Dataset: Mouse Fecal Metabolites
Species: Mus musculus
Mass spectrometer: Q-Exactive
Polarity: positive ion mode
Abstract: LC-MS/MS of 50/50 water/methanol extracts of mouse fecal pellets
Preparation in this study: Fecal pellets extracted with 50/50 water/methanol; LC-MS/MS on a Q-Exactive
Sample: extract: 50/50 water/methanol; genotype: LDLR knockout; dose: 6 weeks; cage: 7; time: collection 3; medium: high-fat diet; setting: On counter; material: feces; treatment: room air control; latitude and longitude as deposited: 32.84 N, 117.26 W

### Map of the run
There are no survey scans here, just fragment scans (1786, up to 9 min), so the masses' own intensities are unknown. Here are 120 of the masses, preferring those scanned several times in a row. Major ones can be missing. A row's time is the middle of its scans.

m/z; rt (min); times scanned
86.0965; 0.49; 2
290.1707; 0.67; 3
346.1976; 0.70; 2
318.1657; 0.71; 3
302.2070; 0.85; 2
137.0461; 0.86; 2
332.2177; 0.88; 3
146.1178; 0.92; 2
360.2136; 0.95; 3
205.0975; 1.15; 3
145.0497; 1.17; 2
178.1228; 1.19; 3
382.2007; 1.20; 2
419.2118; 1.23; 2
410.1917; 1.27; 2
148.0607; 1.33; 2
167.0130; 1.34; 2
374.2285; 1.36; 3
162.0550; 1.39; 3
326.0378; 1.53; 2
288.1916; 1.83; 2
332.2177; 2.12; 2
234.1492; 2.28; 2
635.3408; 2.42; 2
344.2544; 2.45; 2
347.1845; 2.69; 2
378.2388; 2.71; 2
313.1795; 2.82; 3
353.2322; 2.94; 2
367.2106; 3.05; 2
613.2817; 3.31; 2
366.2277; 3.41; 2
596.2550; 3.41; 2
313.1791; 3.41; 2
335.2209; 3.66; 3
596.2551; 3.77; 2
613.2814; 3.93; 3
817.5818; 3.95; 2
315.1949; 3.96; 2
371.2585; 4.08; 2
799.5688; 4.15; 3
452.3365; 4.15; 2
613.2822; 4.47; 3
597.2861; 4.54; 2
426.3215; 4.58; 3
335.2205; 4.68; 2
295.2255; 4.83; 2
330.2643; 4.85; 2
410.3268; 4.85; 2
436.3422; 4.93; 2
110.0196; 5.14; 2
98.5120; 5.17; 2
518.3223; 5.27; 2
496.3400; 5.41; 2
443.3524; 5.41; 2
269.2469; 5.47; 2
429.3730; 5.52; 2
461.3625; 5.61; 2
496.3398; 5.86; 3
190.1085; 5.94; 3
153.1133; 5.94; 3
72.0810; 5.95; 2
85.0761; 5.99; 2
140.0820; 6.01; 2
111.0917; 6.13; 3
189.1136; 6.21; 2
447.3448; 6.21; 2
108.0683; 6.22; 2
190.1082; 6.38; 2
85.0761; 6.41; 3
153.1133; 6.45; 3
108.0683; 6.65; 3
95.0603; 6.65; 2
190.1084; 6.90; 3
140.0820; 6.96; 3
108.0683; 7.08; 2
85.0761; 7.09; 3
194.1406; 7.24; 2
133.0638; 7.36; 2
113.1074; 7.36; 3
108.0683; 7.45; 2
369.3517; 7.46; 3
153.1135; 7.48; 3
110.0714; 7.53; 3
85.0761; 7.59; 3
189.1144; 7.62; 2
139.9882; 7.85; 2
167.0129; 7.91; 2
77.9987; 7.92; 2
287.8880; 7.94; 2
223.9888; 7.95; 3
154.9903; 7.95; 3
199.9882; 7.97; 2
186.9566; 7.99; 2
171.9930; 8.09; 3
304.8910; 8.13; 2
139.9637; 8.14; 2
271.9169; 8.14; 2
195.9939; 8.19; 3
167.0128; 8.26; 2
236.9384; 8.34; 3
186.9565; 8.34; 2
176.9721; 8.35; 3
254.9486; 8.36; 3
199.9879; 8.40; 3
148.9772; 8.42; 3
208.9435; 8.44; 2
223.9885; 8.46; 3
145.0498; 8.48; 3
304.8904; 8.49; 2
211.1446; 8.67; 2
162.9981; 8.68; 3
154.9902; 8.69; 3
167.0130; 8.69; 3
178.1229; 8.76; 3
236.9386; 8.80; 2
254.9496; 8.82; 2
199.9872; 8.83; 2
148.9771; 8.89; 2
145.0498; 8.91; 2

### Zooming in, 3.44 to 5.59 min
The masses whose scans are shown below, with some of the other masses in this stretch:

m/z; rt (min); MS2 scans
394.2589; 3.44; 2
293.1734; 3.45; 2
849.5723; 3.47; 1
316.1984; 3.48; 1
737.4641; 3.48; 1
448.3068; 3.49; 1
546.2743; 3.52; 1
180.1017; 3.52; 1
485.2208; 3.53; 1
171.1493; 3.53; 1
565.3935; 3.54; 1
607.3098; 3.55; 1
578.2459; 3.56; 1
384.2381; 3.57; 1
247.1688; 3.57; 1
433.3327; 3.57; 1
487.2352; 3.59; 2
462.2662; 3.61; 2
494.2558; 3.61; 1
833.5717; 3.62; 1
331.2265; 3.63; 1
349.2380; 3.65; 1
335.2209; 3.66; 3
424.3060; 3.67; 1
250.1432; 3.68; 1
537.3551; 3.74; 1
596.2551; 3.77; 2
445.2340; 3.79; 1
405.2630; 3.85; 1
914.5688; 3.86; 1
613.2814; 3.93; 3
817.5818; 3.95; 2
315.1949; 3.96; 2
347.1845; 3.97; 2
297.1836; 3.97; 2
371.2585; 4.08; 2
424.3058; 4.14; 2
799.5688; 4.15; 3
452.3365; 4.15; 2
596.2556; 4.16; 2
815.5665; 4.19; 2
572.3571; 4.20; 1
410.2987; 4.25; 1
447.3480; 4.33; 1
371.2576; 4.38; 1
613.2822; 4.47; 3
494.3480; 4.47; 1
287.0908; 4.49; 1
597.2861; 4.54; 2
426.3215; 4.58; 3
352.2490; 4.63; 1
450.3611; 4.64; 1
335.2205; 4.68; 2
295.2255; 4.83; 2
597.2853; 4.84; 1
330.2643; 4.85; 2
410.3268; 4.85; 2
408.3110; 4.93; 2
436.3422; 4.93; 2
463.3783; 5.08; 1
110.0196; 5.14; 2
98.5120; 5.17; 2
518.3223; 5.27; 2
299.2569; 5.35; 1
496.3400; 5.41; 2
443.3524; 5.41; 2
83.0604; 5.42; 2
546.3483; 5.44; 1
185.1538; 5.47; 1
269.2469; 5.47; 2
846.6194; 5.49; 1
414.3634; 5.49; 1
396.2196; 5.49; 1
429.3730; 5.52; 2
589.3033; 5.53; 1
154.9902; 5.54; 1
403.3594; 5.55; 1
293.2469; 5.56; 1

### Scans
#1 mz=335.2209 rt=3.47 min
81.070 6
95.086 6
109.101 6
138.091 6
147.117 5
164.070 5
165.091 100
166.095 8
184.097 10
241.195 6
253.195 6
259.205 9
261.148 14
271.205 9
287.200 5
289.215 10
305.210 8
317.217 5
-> Likely formula C20H30O4 ([M+H]+, ion C20H31O4+). Confidence 0.84.
Annotated peaks:
  81.070 = C6H9+
  95.086 = C7H11+
  109.101 = C8H13+
  147.117 = C11H15+ loss of C9H16O4
  165.091 = C10H13O2+ loss of C10H18O2
  241.195 = C18H25+ loss of C2H6O4
  253.195 = C19H25+
  259.205 = C18H27O+ loss of C2H4O3
  261.148 = C16H21O3+ loss of C4H10O
  271.205 = C19H27O+ loss of CH2O2 + H2O
  287.200 = C19H27O2+ loss of CH4O2
  289.215 = C19H29O2+ loss of CH2O2
  305.210 = C19H29O3+ loss of CH2O

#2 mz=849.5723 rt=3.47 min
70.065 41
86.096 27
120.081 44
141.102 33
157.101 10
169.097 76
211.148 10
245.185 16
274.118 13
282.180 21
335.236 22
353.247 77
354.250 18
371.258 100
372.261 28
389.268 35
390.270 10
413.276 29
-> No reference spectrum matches. No confident formula. Small ions: 157.101 C12H13+, 120.081 C8H10N+, 86.096 C5H12N+, 70.065 C4H8N+. Possible markers: 120.081 (phenylalanine immonium), 86.096 (leucine or isoleucine immonium), 70.065 (proline immonium).

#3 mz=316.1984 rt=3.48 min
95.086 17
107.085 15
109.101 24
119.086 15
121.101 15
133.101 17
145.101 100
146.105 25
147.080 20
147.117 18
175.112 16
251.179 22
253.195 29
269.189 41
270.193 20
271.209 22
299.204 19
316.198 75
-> Ion formula probably C20H27O3+. The selected precursor is its M+1 isotope peak. Confidence 0.89.

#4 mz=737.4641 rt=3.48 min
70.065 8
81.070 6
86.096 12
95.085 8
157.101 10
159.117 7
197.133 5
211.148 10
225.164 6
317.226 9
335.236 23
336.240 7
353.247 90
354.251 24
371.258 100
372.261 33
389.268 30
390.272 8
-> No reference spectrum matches. No confident formula. Small ions: 159.117 C12H15+, 157.101 C12H13+, 95.085 C7H11+, 86.096 C5H12N+, 81.070 C6H9+, 70.065 C4H8N+.

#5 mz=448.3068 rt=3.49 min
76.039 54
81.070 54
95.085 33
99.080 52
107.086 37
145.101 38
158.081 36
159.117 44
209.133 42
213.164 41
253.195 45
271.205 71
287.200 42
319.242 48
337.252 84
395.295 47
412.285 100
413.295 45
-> Ion formula C26H42NO5+; adduct and structure open. Confidence 0.94. Class: Steroids and steroid derivatives. This scan alone may not settle the call.
Annotated peaks:
  76.039 = C2H6NO2+
  81.070 = C6H9+
  95.085 = C7H11+
  99.080 = C6H11O+
  107.086 = C8H11+
  145.101 = C11H13+
  158.081 = C7H12NO3+
  159.117 = C12H15+
  209.133 = C16H17+
  213.164 = C16H21+
  253.195 = C19H25+ loss of C7H17NO5
  271.205 = C19H27O+ loss of C7H15NO4
  287.200 = C19H27O2+ loss of C7H15NO3
  319.242 = C24H31+
  337.252 = C24H33O+
  412.285 = C26H38NO3+ loss of 2 H2O

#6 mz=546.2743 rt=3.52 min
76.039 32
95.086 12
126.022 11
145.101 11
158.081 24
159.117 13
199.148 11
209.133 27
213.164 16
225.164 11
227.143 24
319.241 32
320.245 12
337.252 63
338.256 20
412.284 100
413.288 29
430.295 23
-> [M+H]+ of C26H43NO9S; a weak lead is CC(CCC(=O)NCC(=O)O)C1CCC2C3C(O)CC4CC(OS(=O)(=O)O)CCC4(C)C3CC(O)C12C or something close to it. Confidence 0.52. Class: Steroids and steroid derivatives.
Annotated peaks:
  76.039 = C2H6NO2+
  95.086 = C7H11+
  126.022 = C2H8NO3S+
  145.101 = C11H13+
  158.081 = C7H12NO3+
  159.117 = C12H15+
  199.148 = C15H19+
  209.133 = C16H17+
  213.164 = C16H21+
  225.164 = C17H21+
  227.143 = C16H19O+
  319.241 = C24H31+
  337.252 = C24H33O+
  430.295 = C23H44NO4S+ loss of C3O5
Possible structures for C26H43NO9S [M+H]+ (probability):
  CC(CCC(=O)NCC(=O)O)C1CCC2C3C(O)CC4CC(OS(=O)(=O)O)CCC4(C)C3CC(O)C12C: 20%
  CC(CCC(=O)NCC(=O)O)C1CCC2C3C(OS(=O)(=O)O)CC4CC(O)CCC4(C)C3CC(O)C12C: 6%
  other: 74%

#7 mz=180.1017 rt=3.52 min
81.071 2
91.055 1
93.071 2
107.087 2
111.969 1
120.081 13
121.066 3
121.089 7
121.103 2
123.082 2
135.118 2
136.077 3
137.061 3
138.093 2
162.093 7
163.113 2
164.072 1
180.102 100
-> Likely formula C10H13NO2 ([M+H]+, ion C10H14NO2+). Confidence 0.85.
Annotated peaks:
  81.071 = C6H9+ loss of C4H5NO2
  91.055 = C7H7+ loss of C3H7NO2
  93.071 = C7H9+ loss of C3H5NO2
  107.087 = C8H11+ loss of C2H3NO2
  120.081 = C8H10N+ loss of C2H4O2
  121.066 = C8H9O+ loss of C2H5NO
  123.082 = C8H11O+ loss of C2H3NO
  164.072 = C9H10NO2+ loss of CH4
  180.102 = C10H14NO2+ precursor

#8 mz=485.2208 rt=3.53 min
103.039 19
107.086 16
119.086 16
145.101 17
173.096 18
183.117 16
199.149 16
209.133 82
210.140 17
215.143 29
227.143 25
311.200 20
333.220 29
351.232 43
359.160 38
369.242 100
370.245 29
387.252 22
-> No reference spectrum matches. No confident formula. Small ions: 145.101 C11H13+, 119.086 C9H11+, 107.086 C8H11+, 103.039 C4H7O3+.

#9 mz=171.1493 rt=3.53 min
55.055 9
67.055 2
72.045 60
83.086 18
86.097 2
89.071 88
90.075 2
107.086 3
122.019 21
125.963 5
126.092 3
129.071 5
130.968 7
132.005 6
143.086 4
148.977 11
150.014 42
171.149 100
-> Tentatively 3-Cyclohexyl-1,1-dimethylurea, CN(C)C(=O)NC1CCCCC1 (C9H18N2O, [M+H]+). Confidence 0.62.
Annotated peaks:
  55.055 = C4H7+ loss of C5H12N2O
  72.045 = C3H6NO+ loss of C6H13N
  83.086 = C6H11+ loss of C3H8N2O
  89.071 = C3H9N2O+ loss of C6H10
  171.149 = C9H19N2O+ precursor
Possible structures for C9H18N2O [M+H]+ (probability):
  3-Cyclohexyl-1,1-dimethylurea, CN(C)C(=O)NC1CCCCC1: 62%
  other: 38%

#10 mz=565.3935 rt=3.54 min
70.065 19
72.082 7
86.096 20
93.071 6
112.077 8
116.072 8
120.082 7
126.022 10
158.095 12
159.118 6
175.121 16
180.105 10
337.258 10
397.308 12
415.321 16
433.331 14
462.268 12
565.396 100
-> [M+H]+ of C30H52N4O6; probably Arg-CA, CC(CCC(=O)NC(CCCNC(=N)N)C(=O)O)C1CCC2C3C(O)CC4CC(O)CCC4(C)C3CC(O)C12C or a near isomer. Confidence 0.82. Class: Steroids and steroid derivatives.
Annotated peaks:
  70.065 = C4H8N+
  72.082 = C4H10N+
  86.096 = C5H12N+
  93.071 = C7H9+
  112.077 = C6H10NO+
  116.072 = C5H10NO2+
  120.082 = C8H10N+
  415.321 = C27H43O3+ loss of C3H10N4O3
  565.396 = C30H53N4O6+ precursor

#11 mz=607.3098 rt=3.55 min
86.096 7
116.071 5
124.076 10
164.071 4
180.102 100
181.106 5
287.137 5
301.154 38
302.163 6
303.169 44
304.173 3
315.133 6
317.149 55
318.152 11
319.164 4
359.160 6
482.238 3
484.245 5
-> Likely formula C33H42N4O7 ([M+H]+, ion C33H43N4O7+). Confidence 0.75. Class: Tetrapyrroles and derivatives.
Annotated peaks:
  86.096 = C5H12N+
  116.071 = C5H10NO2+
  124.076 = C7H10NO+
  180.102 = C10H14NO2+
  301.154 = C17H21N2O3+
  303.169 = C17H23N2O3+
  315.133 = C17H19N2O4+
  317.149 = C17H21N2O4+
  359.160 = C19H23N2O5+

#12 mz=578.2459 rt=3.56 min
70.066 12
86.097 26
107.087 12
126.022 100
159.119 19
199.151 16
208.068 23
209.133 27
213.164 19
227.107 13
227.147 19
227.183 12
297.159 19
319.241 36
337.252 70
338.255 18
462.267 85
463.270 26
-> [M+H-H2O]+ of C26H45NO10S2; a weak lead is 3-Sulfocholyltaurine, CC(CCC(=O)NCCS(=O)(=O)O)C1CCC2C3C(O)CC4CC(OS(=O)(=O)O)CCC4(C)C3CC(O)C12C or something close to it. Confidence 0.52. Class: Steroids and steroid derivatives.
Annotated peaks:
  70.066 = C4H8N+
  86.097 = C5H12N+
  107.087 = C8H11+
  126.022 = C2H8NO3S+
  159.119 = C9H19S+
  199.151 = C12H23S+
  209.133 = C16H17+
  213.164 = C16H21+
  227.107 = C15H15O2+
  227.147 = C13H23OS+
  227.183 = C14H27S+
  319.241 = C24H31+
  337.252 = C24H33O+
Possible structures (probability):
  3-Sulfocholyltaurine, CC(CCC(=O)NCCS(=O)(=O)O)C1CCC2C3C(O)CC4CC(OS(=O)(=O)O)CCC4(C)C3CC(O)C12C as [M+H-H2O]+: 20%
  CC(CCC(=O)NCCS(=O)(=O)O)C1CCC2C3C(OS(=O)(=O)O)CC4CC(O)CCC4(C)C3CC(O)C12C as [M+H-H2O]+: 7%
  CC(CCC(=O)NCCS(=O)(=O)O)C1CCC2C3C(O)C=C4CC(OS(=O)(=O)O)CCC4(C)C3CCC12C as [M+H]+: 6%
  other: 67%

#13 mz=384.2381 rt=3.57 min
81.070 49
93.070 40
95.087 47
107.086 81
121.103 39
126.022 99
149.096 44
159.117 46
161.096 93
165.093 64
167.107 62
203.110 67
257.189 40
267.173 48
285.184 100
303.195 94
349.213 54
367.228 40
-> Ion formula C20H34NO6+; adduct and structure open.

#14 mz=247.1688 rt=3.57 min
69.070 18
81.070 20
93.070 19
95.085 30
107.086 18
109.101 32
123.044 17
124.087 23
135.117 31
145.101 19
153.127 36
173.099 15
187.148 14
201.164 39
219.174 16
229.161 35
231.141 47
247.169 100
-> Ion formula C16H23O2+; adduct and structure open. Confidence 0.98.
Annotated peaks:
  69.070 = C5H9+ loss of C11H14O2
  81.070 = C6H9+ loss of C10H14O2
  93.070 = C7H9+ loss of C9H14O2
  95.085 = C7H11+ loss of C9H12O2
  107.086 = C8H11+ loss of C8H12O2
  109.101 = C8H13+ loss of C8H10O2
  123.044 = C7H7O2+ loss of C9H16
  135.117 = C10H15+ loss of C6H8O2
  145.101 = C11H13+ loss of C5H10O2
  153.127 = C10H17O+ loss of C6H6O
  187.148 = C14H19+ loss of C2H4O2
  201.164 = C15H21+ loss of CH2O2
  219.174 = C15H23O+ loss of CO
  247.169 = C16H23O2+ precursor

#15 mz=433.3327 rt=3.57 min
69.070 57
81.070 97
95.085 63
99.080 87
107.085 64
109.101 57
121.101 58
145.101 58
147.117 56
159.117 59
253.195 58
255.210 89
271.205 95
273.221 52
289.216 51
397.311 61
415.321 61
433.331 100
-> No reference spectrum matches. No confident formula. Mass differences fit H2O to 415.321, 2 H2O to 397.311. Small ions: 159.117 C12H15+, 147.117 C11H15+, 145.101 C11H13+, 121.101 C9H13+, 109.101 C8H13+, 107.085 C8H11+, 95.085 C7H11+, 81.070 C6H9+, 69.070 C5H9+.

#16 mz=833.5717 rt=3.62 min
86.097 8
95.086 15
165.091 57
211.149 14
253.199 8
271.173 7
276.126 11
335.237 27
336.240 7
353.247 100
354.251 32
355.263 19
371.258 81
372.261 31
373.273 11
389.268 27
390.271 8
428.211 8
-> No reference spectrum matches. No confident formula. Small ions: 95.086 C7H11+, 86.097 C5H12N+.

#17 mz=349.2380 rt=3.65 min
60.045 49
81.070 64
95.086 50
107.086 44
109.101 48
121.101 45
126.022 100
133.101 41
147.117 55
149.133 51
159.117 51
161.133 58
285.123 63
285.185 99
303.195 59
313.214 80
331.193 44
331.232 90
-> Likely formula C21H32O4 ([M+H]+, ion C21H33O4+). Confidence 0.71.
Annotated peaks:
  81.070 = C6H9+
  95.086 = C7H11+
  107.086 = C8H11+
  109.101 = C8H13+
  121.101 = C9H13+
  133.101 = C10H13+
  147.117 = C11H15+
  149.133 = C11H17+
  159.117 = C12H15+ loss of C9H18O4
  161.133 = C12H17+ loss of C9H16O4
  285.185 = C19H25O2+
  303.195 = C19H27O3+ loss of C2H6O
  313.214 = C21H29O2+ loss of 2 H2O
Possible structures for C21H32O4 [M+H]+ (probability):
  Alfadolone, CC12CC(=O)C3C(CCC4CC(O)CCC43C)C1CCC2C(=O)CO: 38%
  CC(=O)C1(O)CCC2C3CCC4CC(O)CCC4(C)C3C(=O)CC21C: 10%
  other: 52%

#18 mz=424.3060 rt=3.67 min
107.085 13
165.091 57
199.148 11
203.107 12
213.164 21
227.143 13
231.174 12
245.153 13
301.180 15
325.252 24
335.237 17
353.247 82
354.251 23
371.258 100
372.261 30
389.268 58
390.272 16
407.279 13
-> Likely 3-alpha-7-beta-12-keto, CC(CCC(=O)O)C1CCC2C3C(O)CC4CC(O)CCC4(C)C3CC(=O)C12C (C24H38O5, [M+NH4]+). Confidence 0.75. Class: Steroids and steroid derivatives.
Annotated peaks:
  107.085 = C8H11+
  165.091 = C10H13O2+
  199.148 = C15H19+
  203.107 = C13H15O2+
  213.164 = C16H21+
  227.143 = C16H19O+
  231.174 = C16H23O+ loss of C8H19NO4
  325.252 = C23H33O+
  335.237 = C24H31O+
  353.247 = C24H33O2+
  371.258 = C24H35O3+ loss of 2 H2O + NH3
  389.268 = C24H37O4+ loss of H2O + NH3
  407.279 = C24H39O5+ loss of NH3
Possible structures for C24H38O5 [M+NH4]+ (probability):
  3-alpha-7-beta-12-keto, CC(CCC(=O)O)C1CCC2C3C(O)CC4CC(O)CCC4(C)C3CC(=O)C12C: 75%
  3alpha,12beta-Dihydroxy-11-oxo-5beta-cholan-24-oic Acid, CC(CCC(=O)O)C1CCC2C3CCC4CC(O)CCC4(C)C3C(=O)C(O)C12C: 5%
  CC(CCC(=O)O)C1CC(=O)C2C3CCC4CC(O)CCC4(C)C3CC(O)C12C: 4%
  3alpha,9alpha-Dihydroxy-11-oxo-5beta-cholan-24-oic Acid, CC(CCC(=O)O)C1CCC2C3CCC4CC(O)CCC4(C)C3(O)C(=O)CC12C: 4%
  other: 12%

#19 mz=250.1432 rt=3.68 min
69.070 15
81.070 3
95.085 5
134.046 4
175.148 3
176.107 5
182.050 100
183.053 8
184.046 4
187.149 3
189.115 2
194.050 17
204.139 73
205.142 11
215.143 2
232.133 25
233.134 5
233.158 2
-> Ion formula C14H20NO3+; adduct and structure open.

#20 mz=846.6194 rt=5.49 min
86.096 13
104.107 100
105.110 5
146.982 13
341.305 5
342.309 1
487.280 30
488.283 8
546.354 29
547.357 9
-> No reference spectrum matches. No confident formula. Small ions: 104.107 C5H14NO+, 86.096 C5H12N+. Possible markers: 104.107 (choline).

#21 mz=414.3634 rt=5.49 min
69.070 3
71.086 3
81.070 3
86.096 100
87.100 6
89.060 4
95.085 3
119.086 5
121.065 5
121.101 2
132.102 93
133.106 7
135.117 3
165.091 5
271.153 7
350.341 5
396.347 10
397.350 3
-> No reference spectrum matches. No confident formula. Small ions: 119.086 C9H11+, 86.096 C5H12N+. Possible markers: 86.096 (leucine or isoleucine immonium).

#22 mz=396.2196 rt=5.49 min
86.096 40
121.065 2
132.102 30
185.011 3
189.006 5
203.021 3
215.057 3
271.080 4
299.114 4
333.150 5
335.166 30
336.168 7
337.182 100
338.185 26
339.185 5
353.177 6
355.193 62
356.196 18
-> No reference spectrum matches. Tentative formulas, best first: C21H34NO4S+ 0.58; C24H30NO4+ 0.41. If right, neutral C21H33NO4S, [M+H]+. Assuming C21H34NO4S+: assigned product ions: 355.193 C19H31O4S+, 353.177 C19H29O4S+, 337.182 C19H29O3S+, 335.166 C19H27O3S+, 333.150 C19H25O3S+, 132.102 C6H14NO2+, 86.096 C5H12N+.

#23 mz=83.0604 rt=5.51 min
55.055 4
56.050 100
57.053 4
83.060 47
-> Likely formula C4H6N2 ([M+H]+, ion C4H7N2+). Confidence 0.83.
Annotated peaks:
  56.050 = C3H6N+ loss of HCN
  83.060 = C4H7N2+ precursor
Possible structures for C4H6N2 [M+H]+ (probability):
  Fomepizole, Cc1cn[nH]c1: 29%
  4-methylimidazole, Cc1cnc[nH]1: 8%
  1-Methylimidazole, Cn1ccnc1: 8%
  2-Methylimidazole, Cc1ncc[nH]1: 4%
  other: 51%

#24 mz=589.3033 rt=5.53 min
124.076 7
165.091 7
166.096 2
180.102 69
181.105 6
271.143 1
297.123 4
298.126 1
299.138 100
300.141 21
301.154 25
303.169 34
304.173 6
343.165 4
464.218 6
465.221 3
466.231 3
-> [M+H]+ of C33H40N4O6; a weak lead is C=CC1=C(C)C(Cc2[nH]c(Cc3[nH]c(C=C4NC(=O)C(C)=C4CC)c(C)c3CCC(=O)O)c(CCC(=O)O)c2C)NC1=O or something close to it. Confidence 0.51. Class: Tetrapyrroles and derivatives.
Annotated peaks:
  124.076 = C7H10NO+
  165.091 = C10H13O2+
  180.102 = C10H14NO2+
  299.138 = C17H19N2O3+
  301.154 = C17H21N2O3+
  303.169 = C17H23N2O3+
  464.218 = C26H30N3O5+ loss of C7H11NO

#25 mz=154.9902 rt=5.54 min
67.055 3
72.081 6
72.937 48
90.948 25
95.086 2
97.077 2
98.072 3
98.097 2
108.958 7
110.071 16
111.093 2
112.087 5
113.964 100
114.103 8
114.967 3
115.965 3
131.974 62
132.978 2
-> Reads as inorganic or metal-containing ion. Confidence 0.80.

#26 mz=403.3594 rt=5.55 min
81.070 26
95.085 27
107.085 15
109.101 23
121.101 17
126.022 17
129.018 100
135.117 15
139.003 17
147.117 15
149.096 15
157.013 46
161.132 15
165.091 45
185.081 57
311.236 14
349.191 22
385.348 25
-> Ion formula probably C27H47O2+. This spectrum alone may not be enough to confirm it. Confidence 0.59.
Annotated peaks:
  81.070 = C6H9+
  95.085 = C7H11+
  107.085 = C8H11+
  109.101 = C8H13+
  121.101 = C9H13+
  135.117 = C10H15+
  147.117 = C11H15+
  149.096 = C10H13O+
  161.132 = C12H17+
  165.091 = C10H13O2+
  385.348 = C27H45O+ loss of H2O

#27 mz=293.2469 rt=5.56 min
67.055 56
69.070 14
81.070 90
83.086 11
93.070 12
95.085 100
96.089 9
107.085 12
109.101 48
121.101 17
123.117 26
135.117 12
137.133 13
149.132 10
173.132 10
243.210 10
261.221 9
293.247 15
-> A weak lead: FA 18:3 methyl ester, C19H32O2, [M+H]+. Confidence 0.59.
Annotated peaks:
  67.055 = C5H7+
  69.070 = C5H9+
  81.070 = C6H9+
  83.086 = C6H11+
  93.070 = C7H9+
  95.085 = C7H11+ loss of C12H22O2
  107.085 = C8H11+ loss of C11H22O2
  109.101 = C8H13+ loss of C11H20O2
  121.101 = C9H13+ loss of C10H20O2
  123.117 = C9H15+ loss of C10H18O2
  135.117 = C10H15+ loss of C9H18O2
  137.133 = C10H17+ loss of C9H16O2
  149.132 = C11H17+ loss of C8H16O2
  243.210 = C18H27+
  261.221 = C18H29O+ loss of CH4O
  293.247 = C19H33O2+ precursor

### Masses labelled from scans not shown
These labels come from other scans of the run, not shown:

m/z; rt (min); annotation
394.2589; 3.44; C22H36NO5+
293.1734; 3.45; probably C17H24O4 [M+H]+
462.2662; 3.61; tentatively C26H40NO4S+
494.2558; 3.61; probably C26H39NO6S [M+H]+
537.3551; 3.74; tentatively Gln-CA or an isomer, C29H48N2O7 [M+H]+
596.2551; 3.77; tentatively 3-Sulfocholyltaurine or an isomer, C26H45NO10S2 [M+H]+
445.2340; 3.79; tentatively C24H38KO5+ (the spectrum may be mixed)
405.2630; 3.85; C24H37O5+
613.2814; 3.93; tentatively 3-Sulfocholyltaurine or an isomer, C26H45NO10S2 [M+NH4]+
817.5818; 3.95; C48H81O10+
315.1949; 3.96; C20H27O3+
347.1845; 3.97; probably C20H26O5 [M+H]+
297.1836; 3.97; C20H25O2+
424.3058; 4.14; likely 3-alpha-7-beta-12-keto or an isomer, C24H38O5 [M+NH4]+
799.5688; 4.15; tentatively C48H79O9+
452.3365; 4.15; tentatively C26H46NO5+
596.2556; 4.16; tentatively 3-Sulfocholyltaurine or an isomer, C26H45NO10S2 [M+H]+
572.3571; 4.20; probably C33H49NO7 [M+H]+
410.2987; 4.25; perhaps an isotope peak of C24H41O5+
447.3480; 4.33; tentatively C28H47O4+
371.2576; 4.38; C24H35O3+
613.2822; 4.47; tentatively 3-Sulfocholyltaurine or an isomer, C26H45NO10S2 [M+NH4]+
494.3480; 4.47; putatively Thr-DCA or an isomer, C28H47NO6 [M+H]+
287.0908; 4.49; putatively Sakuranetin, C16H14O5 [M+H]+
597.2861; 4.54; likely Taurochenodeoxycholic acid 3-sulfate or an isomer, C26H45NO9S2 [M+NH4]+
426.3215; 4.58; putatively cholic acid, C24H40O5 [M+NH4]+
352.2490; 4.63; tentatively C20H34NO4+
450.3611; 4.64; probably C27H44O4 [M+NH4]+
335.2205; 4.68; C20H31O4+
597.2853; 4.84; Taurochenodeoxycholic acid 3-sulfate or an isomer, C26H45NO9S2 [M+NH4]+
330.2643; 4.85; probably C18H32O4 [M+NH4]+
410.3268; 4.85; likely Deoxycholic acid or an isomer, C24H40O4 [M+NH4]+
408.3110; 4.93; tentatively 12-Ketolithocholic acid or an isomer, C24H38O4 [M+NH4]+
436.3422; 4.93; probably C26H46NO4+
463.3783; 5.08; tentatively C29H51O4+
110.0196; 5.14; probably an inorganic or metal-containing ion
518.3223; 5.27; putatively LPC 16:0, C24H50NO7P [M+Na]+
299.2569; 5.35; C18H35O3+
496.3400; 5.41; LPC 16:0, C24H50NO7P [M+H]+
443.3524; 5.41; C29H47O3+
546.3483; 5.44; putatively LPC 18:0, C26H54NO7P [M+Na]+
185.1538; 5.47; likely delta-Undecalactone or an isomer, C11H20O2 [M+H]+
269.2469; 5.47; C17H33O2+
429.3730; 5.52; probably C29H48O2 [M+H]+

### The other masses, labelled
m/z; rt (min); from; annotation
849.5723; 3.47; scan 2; unknown
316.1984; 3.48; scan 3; perhaps an isotope peak of C20H27O3+
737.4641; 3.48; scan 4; unknown
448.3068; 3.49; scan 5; probably C26H42NO5+
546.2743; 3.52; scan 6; tentatively CC(CCC(=O)NCC(=O)O)C1CCC2C3C(O)CC4CC(OS(=O)(=O)O)CCC4(C)C3CC(O)C12C or an isomer, C26H43NO9S [M+H]+
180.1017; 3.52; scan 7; probably C10H13NO2 [M+H]+
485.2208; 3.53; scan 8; unknown
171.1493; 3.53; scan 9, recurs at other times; tentatively 3-Cyclohexyl-1,1-dimethylurea, C9H18N2O [M+H]+ (perhaps background, or a peak's tail)
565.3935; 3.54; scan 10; likely Arg-CA or an isomer, C30H52N4O6 [M+H]+
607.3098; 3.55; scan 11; probably C33H42N4O7 [M+H]+
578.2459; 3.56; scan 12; tentatively 3-Sulfocholyltaurine or an isomer, C26H45NO10S2 [M+H-H2O]+
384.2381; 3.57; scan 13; probably C20H34NO6+
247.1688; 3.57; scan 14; C16H23O2+
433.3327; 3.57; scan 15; unknown
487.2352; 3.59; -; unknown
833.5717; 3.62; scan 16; unknown
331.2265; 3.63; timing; probably [M+H-H2O]+ of the molecule that gives 349.2380 (C21H32O4)
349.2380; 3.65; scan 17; probably C21H32O4 [M+H]+
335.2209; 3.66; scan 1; probably C20H30O4 [M+H]+
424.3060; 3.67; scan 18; likely 3-alpha-7-beta-12-keto, C24H38O5 [M+NH4]+
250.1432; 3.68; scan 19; probably C14H20NO3+
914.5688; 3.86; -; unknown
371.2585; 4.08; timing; probably [M+H-2H2O]+ of the molecule that gives 424.3058 (likely 3-alpha-7-beta-12-keto or an isomer)
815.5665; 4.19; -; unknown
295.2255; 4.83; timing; probably [M+H-H2O]+ of the molecule that gives 330.2643 (C18H32O4)
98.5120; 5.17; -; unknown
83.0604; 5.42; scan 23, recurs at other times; probably C4H6N2 [M+H]+ (perhaps background, or a peak's tail)
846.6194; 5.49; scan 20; unknown
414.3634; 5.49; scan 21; unknown
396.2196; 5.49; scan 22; unknown
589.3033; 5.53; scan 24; tentatively C=CC1=C(C)C(Cc2[nH]c(Cc3[nH]c(C=C4NC(=O)C(C)=C4CC)c(C)c3CCC(=O)O)c(CCC(=O)O)c2C)NC1=O or an isomer, C33H40N4O6 [M+H]+
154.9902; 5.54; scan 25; probably an inorganic or metal-containing ion
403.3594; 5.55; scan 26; tentatively C27H47O2+
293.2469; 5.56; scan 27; tentatively FA 18:3 methyl ester, C19H32O2 [M+H]+

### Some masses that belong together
- At 3.65 min, 2 masses probably come from one molecule, C21H32O4: 349.2380 [M+H]+ and 331.2265 [M+H-H2O]+.
- At 4.14 min, 2 masses probably come from one molecule, likely 3-alpha-7-beta-12-keto or an isomer (C24H38O5): 424.3058 [M+NH4]+ and 371.2585 [M+H-2H2O]+.
- At 4.85 min, 2 masses probably come from one molecule, C18H32O4: 330.2643 [M+NH4]+ and 295.2255 [M+H-H2O]+.